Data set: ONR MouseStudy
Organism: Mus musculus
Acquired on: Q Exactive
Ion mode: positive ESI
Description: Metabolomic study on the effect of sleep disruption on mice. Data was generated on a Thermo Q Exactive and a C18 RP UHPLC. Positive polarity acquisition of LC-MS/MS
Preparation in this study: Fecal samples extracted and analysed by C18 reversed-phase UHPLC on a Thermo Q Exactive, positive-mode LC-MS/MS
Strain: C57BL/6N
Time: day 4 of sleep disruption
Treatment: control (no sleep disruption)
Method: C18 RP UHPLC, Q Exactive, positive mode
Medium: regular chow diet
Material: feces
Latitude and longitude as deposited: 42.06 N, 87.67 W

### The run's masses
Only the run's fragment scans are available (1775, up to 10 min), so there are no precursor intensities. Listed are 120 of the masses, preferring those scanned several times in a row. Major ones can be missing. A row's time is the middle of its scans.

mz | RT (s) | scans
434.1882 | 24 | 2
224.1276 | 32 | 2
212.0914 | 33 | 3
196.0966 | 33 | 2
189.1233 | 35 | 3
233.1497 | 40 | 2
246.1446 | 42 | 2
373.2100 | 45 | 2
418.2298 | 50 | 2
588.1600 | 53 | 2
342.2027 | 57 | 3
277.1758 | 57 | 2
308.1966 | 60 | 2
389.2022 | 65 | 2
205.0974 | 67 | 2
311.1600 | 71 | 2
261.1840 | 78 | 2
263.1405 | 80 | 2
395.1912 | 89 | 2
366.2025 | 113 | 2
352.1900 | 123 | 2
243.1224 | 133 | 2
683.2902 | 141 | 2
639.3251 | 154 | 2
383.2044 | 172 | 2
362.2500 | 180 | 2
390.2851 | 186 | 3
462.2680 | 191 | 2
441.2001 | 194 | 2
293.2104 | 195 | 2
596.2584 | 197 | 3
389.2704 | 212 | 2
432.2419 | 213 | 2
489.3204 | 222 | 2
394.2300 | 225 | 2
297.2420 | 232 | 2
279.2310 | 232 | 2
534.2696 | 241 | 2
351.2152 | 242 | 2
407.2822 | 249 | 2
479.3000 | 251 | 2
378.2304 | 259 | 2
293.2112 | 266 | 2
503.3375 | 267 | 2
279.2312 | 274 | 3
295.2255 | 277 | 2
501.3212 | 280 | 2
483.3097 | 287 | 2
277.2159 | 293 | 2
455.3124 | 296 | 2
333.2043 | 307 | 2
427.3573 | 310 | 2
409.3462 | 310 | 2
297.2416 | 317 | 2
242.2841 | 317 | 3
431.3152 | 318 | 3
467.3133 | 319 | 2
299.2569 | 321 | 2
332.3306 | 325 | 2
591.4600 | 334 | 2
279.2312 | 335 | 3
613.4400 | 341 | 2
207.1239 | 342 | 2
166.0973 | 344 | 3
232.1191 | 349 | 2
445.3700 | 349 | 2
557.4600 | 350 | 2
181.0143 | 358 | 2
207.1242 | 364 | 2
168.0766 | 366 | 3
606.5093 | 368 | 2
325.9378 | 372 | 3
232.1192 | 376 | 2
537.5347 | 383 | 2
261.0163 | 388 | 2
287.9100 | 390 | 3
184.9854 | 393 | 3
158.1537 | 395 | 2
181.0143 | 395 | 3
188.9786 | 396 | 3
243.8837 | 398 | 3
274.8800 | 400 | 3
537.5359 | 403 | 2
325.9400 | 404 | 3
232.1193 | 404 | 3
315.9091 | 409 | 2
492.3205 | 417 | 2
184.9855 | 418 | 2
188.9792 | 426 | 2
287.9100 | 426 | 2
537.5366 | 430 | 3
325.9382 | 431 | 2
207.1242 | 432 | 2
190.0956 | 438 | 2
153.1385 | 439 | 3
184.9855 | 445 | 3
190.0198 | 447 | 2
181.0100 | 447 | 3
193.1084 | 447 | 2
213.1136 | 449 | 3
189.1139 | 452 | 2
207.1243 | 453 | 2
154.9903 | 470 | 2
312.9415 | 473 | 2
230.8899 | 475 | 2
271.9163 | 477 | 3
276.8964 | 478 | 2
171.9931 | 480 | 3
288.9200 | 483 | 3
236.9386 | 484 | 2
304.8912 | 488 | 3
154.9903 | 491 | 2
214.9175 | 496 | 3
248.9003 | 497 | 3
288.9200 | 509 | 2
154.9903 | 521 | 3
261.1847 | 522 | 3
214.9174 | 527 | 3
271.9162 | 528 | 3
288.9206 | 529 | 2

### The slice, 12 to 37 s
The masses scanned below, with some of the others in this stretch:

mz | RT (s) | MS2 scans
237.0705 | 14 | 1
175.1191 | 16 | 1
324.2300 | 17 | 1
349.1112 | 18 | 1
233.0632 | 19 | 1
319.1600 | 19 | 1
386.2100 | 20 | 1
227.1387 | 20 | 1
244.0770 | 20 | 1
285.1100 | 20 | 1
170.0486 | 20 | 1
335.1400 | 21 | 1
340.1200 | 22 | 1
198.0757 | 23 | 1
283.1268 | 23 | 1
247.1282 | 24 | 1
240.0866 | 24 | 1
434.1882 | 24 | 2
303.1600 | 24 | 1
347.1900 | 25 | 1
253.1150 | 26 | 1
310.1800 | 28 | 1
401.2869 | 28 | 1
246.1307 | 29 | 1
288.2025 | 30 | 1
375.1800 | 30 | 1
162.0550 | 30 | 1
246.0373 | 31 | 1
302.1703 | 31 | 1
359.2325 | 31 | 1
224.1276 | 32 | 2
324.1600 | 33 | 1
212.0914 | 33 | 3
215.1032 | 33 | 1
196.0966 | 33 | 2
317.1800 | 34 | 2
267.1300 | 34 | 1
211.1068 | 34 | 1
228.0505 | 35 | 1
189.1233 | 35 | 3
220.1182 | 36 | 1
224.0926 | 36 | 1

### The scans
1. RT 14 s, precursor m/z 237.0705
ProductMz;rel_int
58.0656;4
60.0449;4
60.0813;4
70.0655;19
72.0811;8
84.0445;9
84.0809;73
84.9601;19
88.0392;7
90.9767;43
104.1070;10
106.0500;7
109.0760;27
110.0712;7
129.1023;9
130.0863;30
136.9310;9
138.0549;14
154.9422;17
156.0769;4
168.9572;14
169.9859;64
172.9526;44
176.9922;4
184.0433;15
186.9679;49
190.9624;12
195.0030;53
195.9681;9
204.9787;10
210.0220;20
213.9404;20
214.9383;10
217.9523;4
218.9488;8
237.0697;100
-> Low-mass fragments fit 109.0760 C6H9N2+, 106.0500 C3H8NO3+, 88.0392 C3H6NO2+, 84.0809 C5H10N+, 84.0445 C4H6NO+, 72.0811 C4H10N+, 70.0655 C4H8N+, 60.0449 C2H6NO+, 58.0656 C3H8N+.

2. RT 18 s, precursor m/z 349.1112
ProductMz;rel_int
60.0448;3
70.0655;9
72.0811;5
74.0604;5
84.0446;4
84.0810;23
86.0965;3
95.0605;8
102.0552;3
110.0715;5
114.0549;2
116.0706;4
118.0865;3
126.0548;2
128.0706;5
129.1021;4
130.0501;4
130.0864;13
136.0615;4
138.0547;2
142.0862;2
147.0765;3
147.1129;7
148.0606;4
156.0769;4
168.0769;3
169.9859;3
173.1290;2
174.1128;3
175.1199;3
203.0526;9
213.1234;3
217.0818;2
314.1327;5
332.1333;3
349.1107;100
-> Mass differences fit C6H10O4 to 203.0526. Low-mass fragments fit 130.0501 C5H8NO3+, 118.0865 C5H12NO2+, 116.0706 C5H10NO2+, 114.0549 C5H8NO2+, 102.0552 C4H8NO2+, 95.0605 C5H7N2+, 86.0965 C5H12N+, 84.0810 C5H10N+, 84.0446 C4H6NO+, 74.0604 C3H8NO+, 72.0811 C4H10N+, 70.0655 C4H8N+, 60.0448 C2H6NO+.

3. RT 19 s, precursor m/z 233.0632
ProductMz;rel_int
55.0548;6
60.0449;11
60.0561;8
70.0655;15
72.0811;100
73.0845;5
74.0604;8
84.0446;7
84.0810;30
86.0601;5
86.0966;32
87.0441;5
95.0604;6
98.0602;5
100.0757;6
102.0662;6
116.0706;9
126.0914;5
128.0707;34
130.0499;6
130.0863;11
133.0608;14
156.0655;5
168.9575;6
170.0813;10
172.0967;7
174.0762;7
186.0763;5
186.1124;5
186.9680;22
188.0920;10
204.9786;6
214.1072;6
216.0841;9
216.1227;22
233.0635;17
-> Low-mass fragments fit 130.0499 C5H8NO3+, 95.0604 C5H7N2+, 87.0441 C4H7O2+, 84.0446 C4H6NO+, 74.0604 C3H8NO+, 70.0655 C4H8N+, 60.0449 C2H6NO+, 55.0548 C4H7+.

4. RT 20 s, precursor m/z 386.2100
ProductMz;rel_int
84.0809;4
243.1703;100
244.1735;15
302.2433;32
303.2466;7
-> Candidate ion formulas, none certain: C18H32N3O4S+, score 0.22.

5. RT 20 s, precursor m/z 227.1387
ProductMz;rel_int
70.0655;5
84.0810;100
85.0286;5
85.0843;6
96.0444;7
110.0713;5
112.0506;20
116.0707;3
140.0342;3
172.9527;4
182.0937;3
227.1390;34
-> C11H19N2O3+; most likely C11H18N2O3 as [M+H]+. No structure assigned. Estimated probability 0.77. Class: Carboxylic acids and derivatives.
Peaks: 227.1390: precursor; 96.0444: C5H6NO+; 85.0286: C4H5O2+; 84.0810: C5H10N+; 70.0655: C4H8N+

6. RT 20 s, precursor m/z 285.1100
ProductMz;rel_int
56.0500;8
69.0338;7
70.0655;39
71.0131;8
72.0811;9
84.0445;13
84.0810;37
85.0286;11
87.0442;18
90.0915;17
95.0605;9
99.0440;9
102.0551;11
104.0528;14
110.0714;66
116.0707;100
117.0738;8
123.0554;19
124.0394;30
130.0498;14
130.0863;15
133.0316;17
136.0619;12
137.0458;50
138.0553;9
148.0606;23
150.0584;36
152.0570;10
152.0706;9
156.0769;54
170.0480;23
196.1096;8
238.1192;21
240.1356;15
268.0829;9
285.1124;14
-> Ion formula probably C12H17N2O6+. A better scan would help confirm this. Estimated probability 0.70.
Peaks: 268.0829: C12H14NO6+; 152.0706: C8H10NO2+; 148.0606: C5H10NO4+; 138.0553: C7H8NO2+; 130.0863: C6H12NO2+; 130.0498: C5H8NO3+; 124.0394: C6H6NO2+; 123.0554: C6H7N2O+; 116.0707: C5H10NO2+; 102.0551: C4H8NO2+; 99.0440: C5H7O2+; 95.0605: C5H7N2+; 90.0915: C4H12NO+; 87.0442: C4H7O2+; 85.0286: C4H5O2+; 84.0810: C5H10N+; 84.0445: C4H6NO+; 72.0811: C4H10N+; 71.0131: C3H3O2+; 70.0655: C4H8N+; 69.0338: C4H5O+; 56.0500: C3H6N+
Possible structures for C12H17N2O6 [M]+ (probability): 13% NC(=O)c1ccc[n+](C2OC(CO)C(O)C(O)C2O)c1 (in silico); 87% not listed

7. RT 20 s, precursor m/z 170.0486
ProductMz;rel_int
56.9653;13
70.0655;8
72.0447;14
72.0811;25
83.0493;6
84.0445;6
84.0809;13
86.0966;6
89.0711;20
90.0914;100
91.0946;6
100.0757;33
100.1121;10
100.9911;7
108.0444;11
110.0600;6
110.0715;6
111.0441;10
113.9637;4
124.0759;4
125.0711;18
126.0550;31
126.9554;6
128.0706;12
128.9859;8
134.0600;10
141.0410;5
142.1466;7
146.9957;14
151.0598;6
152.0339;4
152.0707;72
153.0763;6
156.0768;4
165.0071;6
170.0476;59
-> C4H12NO4S+; most likely C4H11NO4S as [M+H]+. No structure assigned.

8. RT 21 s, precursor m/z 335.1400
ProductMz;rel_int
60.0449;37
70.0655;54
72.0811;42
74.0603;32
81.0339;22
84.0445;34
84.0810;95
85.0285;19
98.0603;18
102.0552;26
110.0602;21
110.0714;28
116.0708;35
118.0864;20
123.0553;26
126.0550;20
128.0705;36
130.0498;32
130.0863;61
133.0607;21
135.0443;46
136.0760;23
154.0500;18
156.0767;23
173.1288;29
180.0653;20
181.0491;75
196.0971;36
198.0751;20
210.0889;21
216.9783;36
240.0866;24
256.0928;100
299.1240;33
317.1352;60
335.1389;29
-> Low-mass fragments fit 130.0498 C5H8NO3+, 118.0864 C5H12NO2+, 116.0708 C5H10NO2+, 102.0552 C4H8NO2+, 85.0285 C4H5O2+, 84.0810 C5H10N+, 84.0445 C4H6NO+, 74.0603 C3H8NO+, 72.0811 C4H10N+, 70.0655 C4H8N+, 60.0449 C2H6NO+.

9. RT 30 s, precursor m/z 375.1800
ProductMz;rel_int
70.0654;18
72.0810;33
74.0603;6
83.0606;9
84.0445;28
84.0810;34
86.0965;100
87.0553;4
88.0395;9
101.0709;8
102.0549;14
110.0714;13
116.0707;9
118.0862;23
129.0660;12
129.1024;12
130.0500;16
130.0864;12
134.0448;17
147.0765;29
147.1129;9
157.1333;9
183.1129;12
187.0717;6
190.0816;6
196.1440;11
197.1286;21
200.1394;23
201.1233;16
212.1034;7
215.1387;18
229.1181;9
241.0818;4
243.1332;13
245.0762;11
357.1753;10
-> Low-mass fragments fit 130.0500 C5H8NO3+, 118.0862 C5H12NO2+, 116.0707 C5H10NO2+, 102.0549 C4H8NO2+, 101.0709 C4H9N2O+, 88.0395 C3H6NO2+, 86.0965 C5H12N+, 84.0810 C5H10N+, 84.0445 C4H6NO+, 83.0606 C4H7N2+, 74.0603 C3H8NO+, 72.0810 C4H10N+, 70.0654 C4H8N+.

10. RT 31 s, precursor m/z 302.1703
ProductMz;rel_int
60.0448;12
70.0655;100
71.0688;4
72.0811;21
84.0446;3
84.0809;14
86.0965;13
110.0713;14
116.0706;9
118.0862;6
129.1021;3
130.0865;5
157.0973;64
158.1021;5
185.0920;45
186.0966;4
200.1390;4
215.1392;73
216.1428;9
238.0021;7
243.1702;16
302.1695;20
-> [M+H]+ of C13H23N3O5; probably Ser-Pro-Val, CC(C)C(NC(=O)C1CCCN1C(=O)C(N)CO)C(=O)O or a near isomer. Estimated probability 0.71. Class: Carboxylic acids and derivatives.
Peaks: 302.1695: precursor; 243.1702: C12H23N2O3+; 215.1392: C10H19N2O3+; 200.1390: C9H18N3O2+; 185.0920: C8H13N2O3+; 157.0973: C7H13N2O2+; 130.0865: C6H12NO2+; 118.0862: C5H12NO2+; 116.0706: C5H10NO2+; 110.0713: C5H8N3+; 86.0965: C5H12N+; 84.0809: C5H10N+; 72.0811: C4H10N+; 70.0655: C4H8N+; 60.0448: C2H6NO+

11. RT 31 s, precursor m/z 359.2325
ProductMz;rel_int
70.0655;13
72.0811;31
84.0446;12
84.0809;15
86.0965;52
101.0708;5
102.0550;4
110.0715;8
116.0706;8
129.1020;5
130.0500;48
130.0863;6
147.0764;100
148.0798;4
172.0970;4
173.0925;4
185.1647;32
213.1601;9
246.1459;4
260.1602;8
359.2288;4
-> C16H31N4O5+; most likely C16H30N4O5 as [M+H]+. No structure assigned. Estimated probability 0.98. Class: Polypeptides.
Peaks: 359.2288: precursor; 260.1602: C11H22N3O4+; 213.1601: C11H21N2O2+; 185.1647: C10H21N2O+; 173.0925: C7H13N2O3+; 147.0764: C5H11N2O3+; 130.0863: C6H12NO2+; 130.0500: C5H8NO3+; 129.1020: C6H13N2O+; 116.0706: C5H10NO2+; 110.0715: C5H8N3+; 101.0708: C4H9N2O+; 86.0965: C5H12N+; 84.0809: C5H10N+; 84.0446: C4H6NO+; 72.0811: C4H10N+; 70.0655: C4H8N+
Possible structures for C16H30N4O5 [M+H]+ (probability): 21% Val-Leu-Gln, CC(C)CC(NC(=O)C(N)C(C)C)C(=O)NC(CCC(N)=O)C(=O)O; 12% Val-Ile-Gln, CCC(C)C(NC(=O)C(N)C(C)C)C(=O)NC(CCC(N)=O)C(=O)O; 67% not listed

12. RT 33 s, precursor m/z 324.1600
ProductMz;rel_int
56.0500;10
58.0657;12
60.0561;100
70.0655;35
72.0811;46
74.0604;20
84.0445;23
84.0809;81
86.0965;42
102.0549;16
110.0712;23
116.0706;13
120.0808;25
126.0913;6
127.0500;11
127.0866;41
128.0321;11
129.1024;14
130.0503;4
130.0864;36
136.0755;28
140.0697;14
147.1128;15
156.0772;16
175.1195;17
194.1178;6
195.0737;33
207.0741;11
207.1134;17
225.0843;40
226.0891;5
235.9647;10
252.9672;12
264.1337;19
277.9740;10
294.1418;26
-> Low-mass fragments fit 120.0808 C8H10N+, 116.0706 C5H10NO2+, 102.0549 C4H8NO2+, 86.0965 C5H12N+, 84.0809 C5H10N+, 84.0445 C4H6NO+, 74.0604 C3H8NO+, 72.0811 C4H10N+, 70.0655 C4H8N+, 58.0657 C3H8N+, 56.0500 C3H6N+.

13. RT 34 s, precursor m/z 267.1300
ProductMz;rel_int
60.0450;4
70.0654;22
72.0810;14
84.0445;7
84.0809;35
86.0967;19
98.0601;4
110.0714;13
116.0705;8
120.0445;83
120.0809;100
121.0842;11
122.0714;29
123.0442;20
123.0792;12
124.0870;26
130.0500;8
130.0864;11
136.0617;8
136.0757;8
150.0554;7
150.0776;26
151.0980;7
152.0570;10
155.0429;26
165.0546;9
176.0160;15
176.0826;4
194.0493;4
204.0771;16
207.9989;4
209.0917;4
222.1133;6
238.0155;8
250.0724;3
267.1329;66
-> Ion formula probably C11H20N2NaO4+. This ion alone may not settle the call. Estimated probability 0.52.
Peaks: 267.1329: precursor; 165.0546: C9H9O3+; 155.0429: C4H8N2NaO3+; 150.0554: C8H8NO2+; 136.0757: C8H10NO+; 136.0617: C4H10NO4+; 130.0864: C6H12NO2+; 130.0500: C5H8NO3+; 123.0442: C7H7O2+; 120.0809: C8H10N+; 120.0445: C7H6NO+; 116.0705: C5H10NO2+; 86.0967: C5H12N+; 84.0809: C5H10N+; 84.0445: C4H6NO+; 72.0810: C4H10N+; 70.0654: C4H8N+

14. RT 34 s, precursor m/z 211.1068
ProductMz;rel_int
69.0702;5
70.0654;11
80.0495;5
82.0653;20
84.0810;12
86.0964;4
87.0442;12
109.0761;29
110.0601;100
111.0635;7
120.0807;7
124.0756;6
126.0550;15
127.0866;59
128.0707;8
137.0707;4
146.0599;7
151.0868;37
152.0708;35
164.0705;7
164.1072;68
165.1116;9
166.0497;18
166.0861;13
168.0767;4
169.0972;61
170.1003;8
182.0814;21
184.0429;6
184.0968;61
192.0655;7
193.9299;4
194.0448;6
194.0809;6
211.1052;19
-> C10H15N2O3+; most likely C10H14N2O3 as [M+H]+. No structure assigned. Estimated probability 0.75.
Peaks: 194.0809: C10H12NO3+; 184.0968: C9H14NO3+; 182.0814: C9H12NO3+; 169.0972: C8H13N2O2+; 166.0861: C9H12NO2+; 166.0497: C8H8NO3+; 164.0705: C9H10NO2+; 152.0708: C8H10NO2+; 151.0868: C8H11N2O+; 146.0599: C9H8NO+; 128.0707: C6H10NO2+; 127.0866: C6H11N2O+; 126.0550: C6H8NO2+; 124.0756: C7H10NO+; 120.0807: C8H10N+; 110.0601: C6H8NO+; 109.0761: C6H9N2+; 87.0442: C4H7O2+; 86.0964: C5H12N+; 84.0810: C5H10N+; 82.0653: C5H8N+; 80.0495: C5H6N+; 70.0654: C4H8N+; 69.0702: C5H9+

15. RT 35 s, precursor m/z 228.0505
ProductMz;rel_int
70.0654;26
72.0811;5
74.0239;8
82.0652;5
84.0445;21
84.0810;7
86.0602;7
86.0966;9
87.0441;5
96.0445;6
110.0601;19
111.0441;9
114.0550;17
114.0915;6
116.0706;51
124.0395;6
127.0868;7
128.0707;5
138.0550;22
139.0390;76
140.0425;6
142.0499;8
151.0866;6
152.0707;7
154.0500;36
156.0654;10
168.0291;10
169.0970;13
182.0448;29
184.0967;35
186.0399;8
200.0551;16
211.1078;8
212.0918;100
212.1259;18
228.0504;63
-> C9H10NO6+; most likely C9H9NO6 as [M+H]+. No structure assigned. Estimated probability 0.77.
Peaks: 228.0504: precursor; 200.0551: C8H10NO5+; 186.0399: C7H8NO5+; 182.0448: C8H8NO4+; 168.0291: C7H6NO4+; 156.0654: C7H10NO3+; 154.0500: C7H8NO3+; 142.0499: C6H8NO3+; 139.0390: C7H7O3+; 138.0550: C7H8NO2+; 128.0707: C6H10NO2+; 124.0395: C6H6NO2+; 114.0550: C5H8NO2+; 111.0441: C6H7O2+; 110.0601: C6H8NO+; 96.0445: C5H6NO+; 87.0441: C4H7O2+; 84.0445: C4H6NO+; 82.0652: C5H8N+; 74.0239: C2H4NO2+

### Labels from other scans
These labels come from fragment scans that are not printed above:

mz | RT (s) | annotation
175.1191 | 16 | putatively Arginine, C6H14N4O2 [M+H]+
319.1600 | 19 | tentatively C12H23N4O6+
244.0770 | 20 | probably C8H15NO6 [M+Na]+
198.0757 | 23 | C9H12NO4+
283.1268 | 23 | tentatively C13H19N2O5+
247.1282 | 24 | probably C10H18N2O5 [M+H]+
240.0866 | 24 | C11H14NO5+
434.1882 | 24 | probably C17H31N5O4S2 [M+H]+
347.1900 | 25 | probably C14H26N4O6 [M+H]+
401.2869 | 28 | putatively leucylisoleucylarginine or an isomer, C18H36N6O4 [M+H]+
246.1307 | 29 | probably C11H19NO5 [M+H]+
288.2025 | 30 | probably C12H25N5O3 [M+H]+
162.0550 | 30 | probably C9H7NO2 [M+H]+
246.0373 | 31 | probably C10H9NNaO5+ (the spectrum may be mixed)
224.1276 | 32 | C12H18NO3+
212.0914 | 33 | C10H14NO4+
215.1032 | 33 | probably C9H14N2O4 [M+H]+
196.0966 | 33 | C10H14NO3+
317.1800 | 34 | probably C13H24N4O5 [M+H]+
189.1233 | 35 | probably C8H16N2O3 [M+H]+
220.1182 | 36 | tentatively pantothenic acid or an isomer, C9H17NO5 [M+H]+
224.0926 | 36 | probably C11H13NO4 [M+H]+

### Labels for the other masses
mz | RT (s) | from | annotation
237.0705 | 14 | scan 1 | not assigned
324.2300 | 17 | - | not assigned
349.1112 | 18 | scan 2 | not assigned
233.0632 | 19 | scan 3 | not assigned
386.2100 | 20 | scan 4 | not assigned
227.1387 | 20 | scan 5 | probably C11H18N2O3 [M+H]+
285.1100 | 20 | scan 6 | tentatively C12H17N2O6+
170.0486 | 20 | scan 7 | probably C4H11NO4S [M+H]+
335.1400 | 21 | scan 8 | not assigned
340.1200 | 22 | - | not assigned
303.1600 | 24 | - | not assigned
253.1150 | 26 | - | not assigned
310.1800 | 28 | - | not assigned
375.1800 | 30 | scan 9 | not assigned
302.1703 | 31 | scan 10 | likely Ser-Pro-Val or an isomer, C13H23N3O5 [M+H]+
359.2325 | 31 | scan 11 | probably C16H30N4O5 [M+H]+
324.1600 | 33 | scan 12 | not assigned
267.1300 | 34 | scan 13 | tentatively C11H20N2NaO4+
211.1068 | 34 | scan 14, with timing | probably C10H14N2O3 [M+H]+, though it may just be [M+Na]+ of the molecule that gives 189.1233 (C8H16N2O3)
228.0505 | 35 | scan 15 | probably C9H9NO6 [M+H]+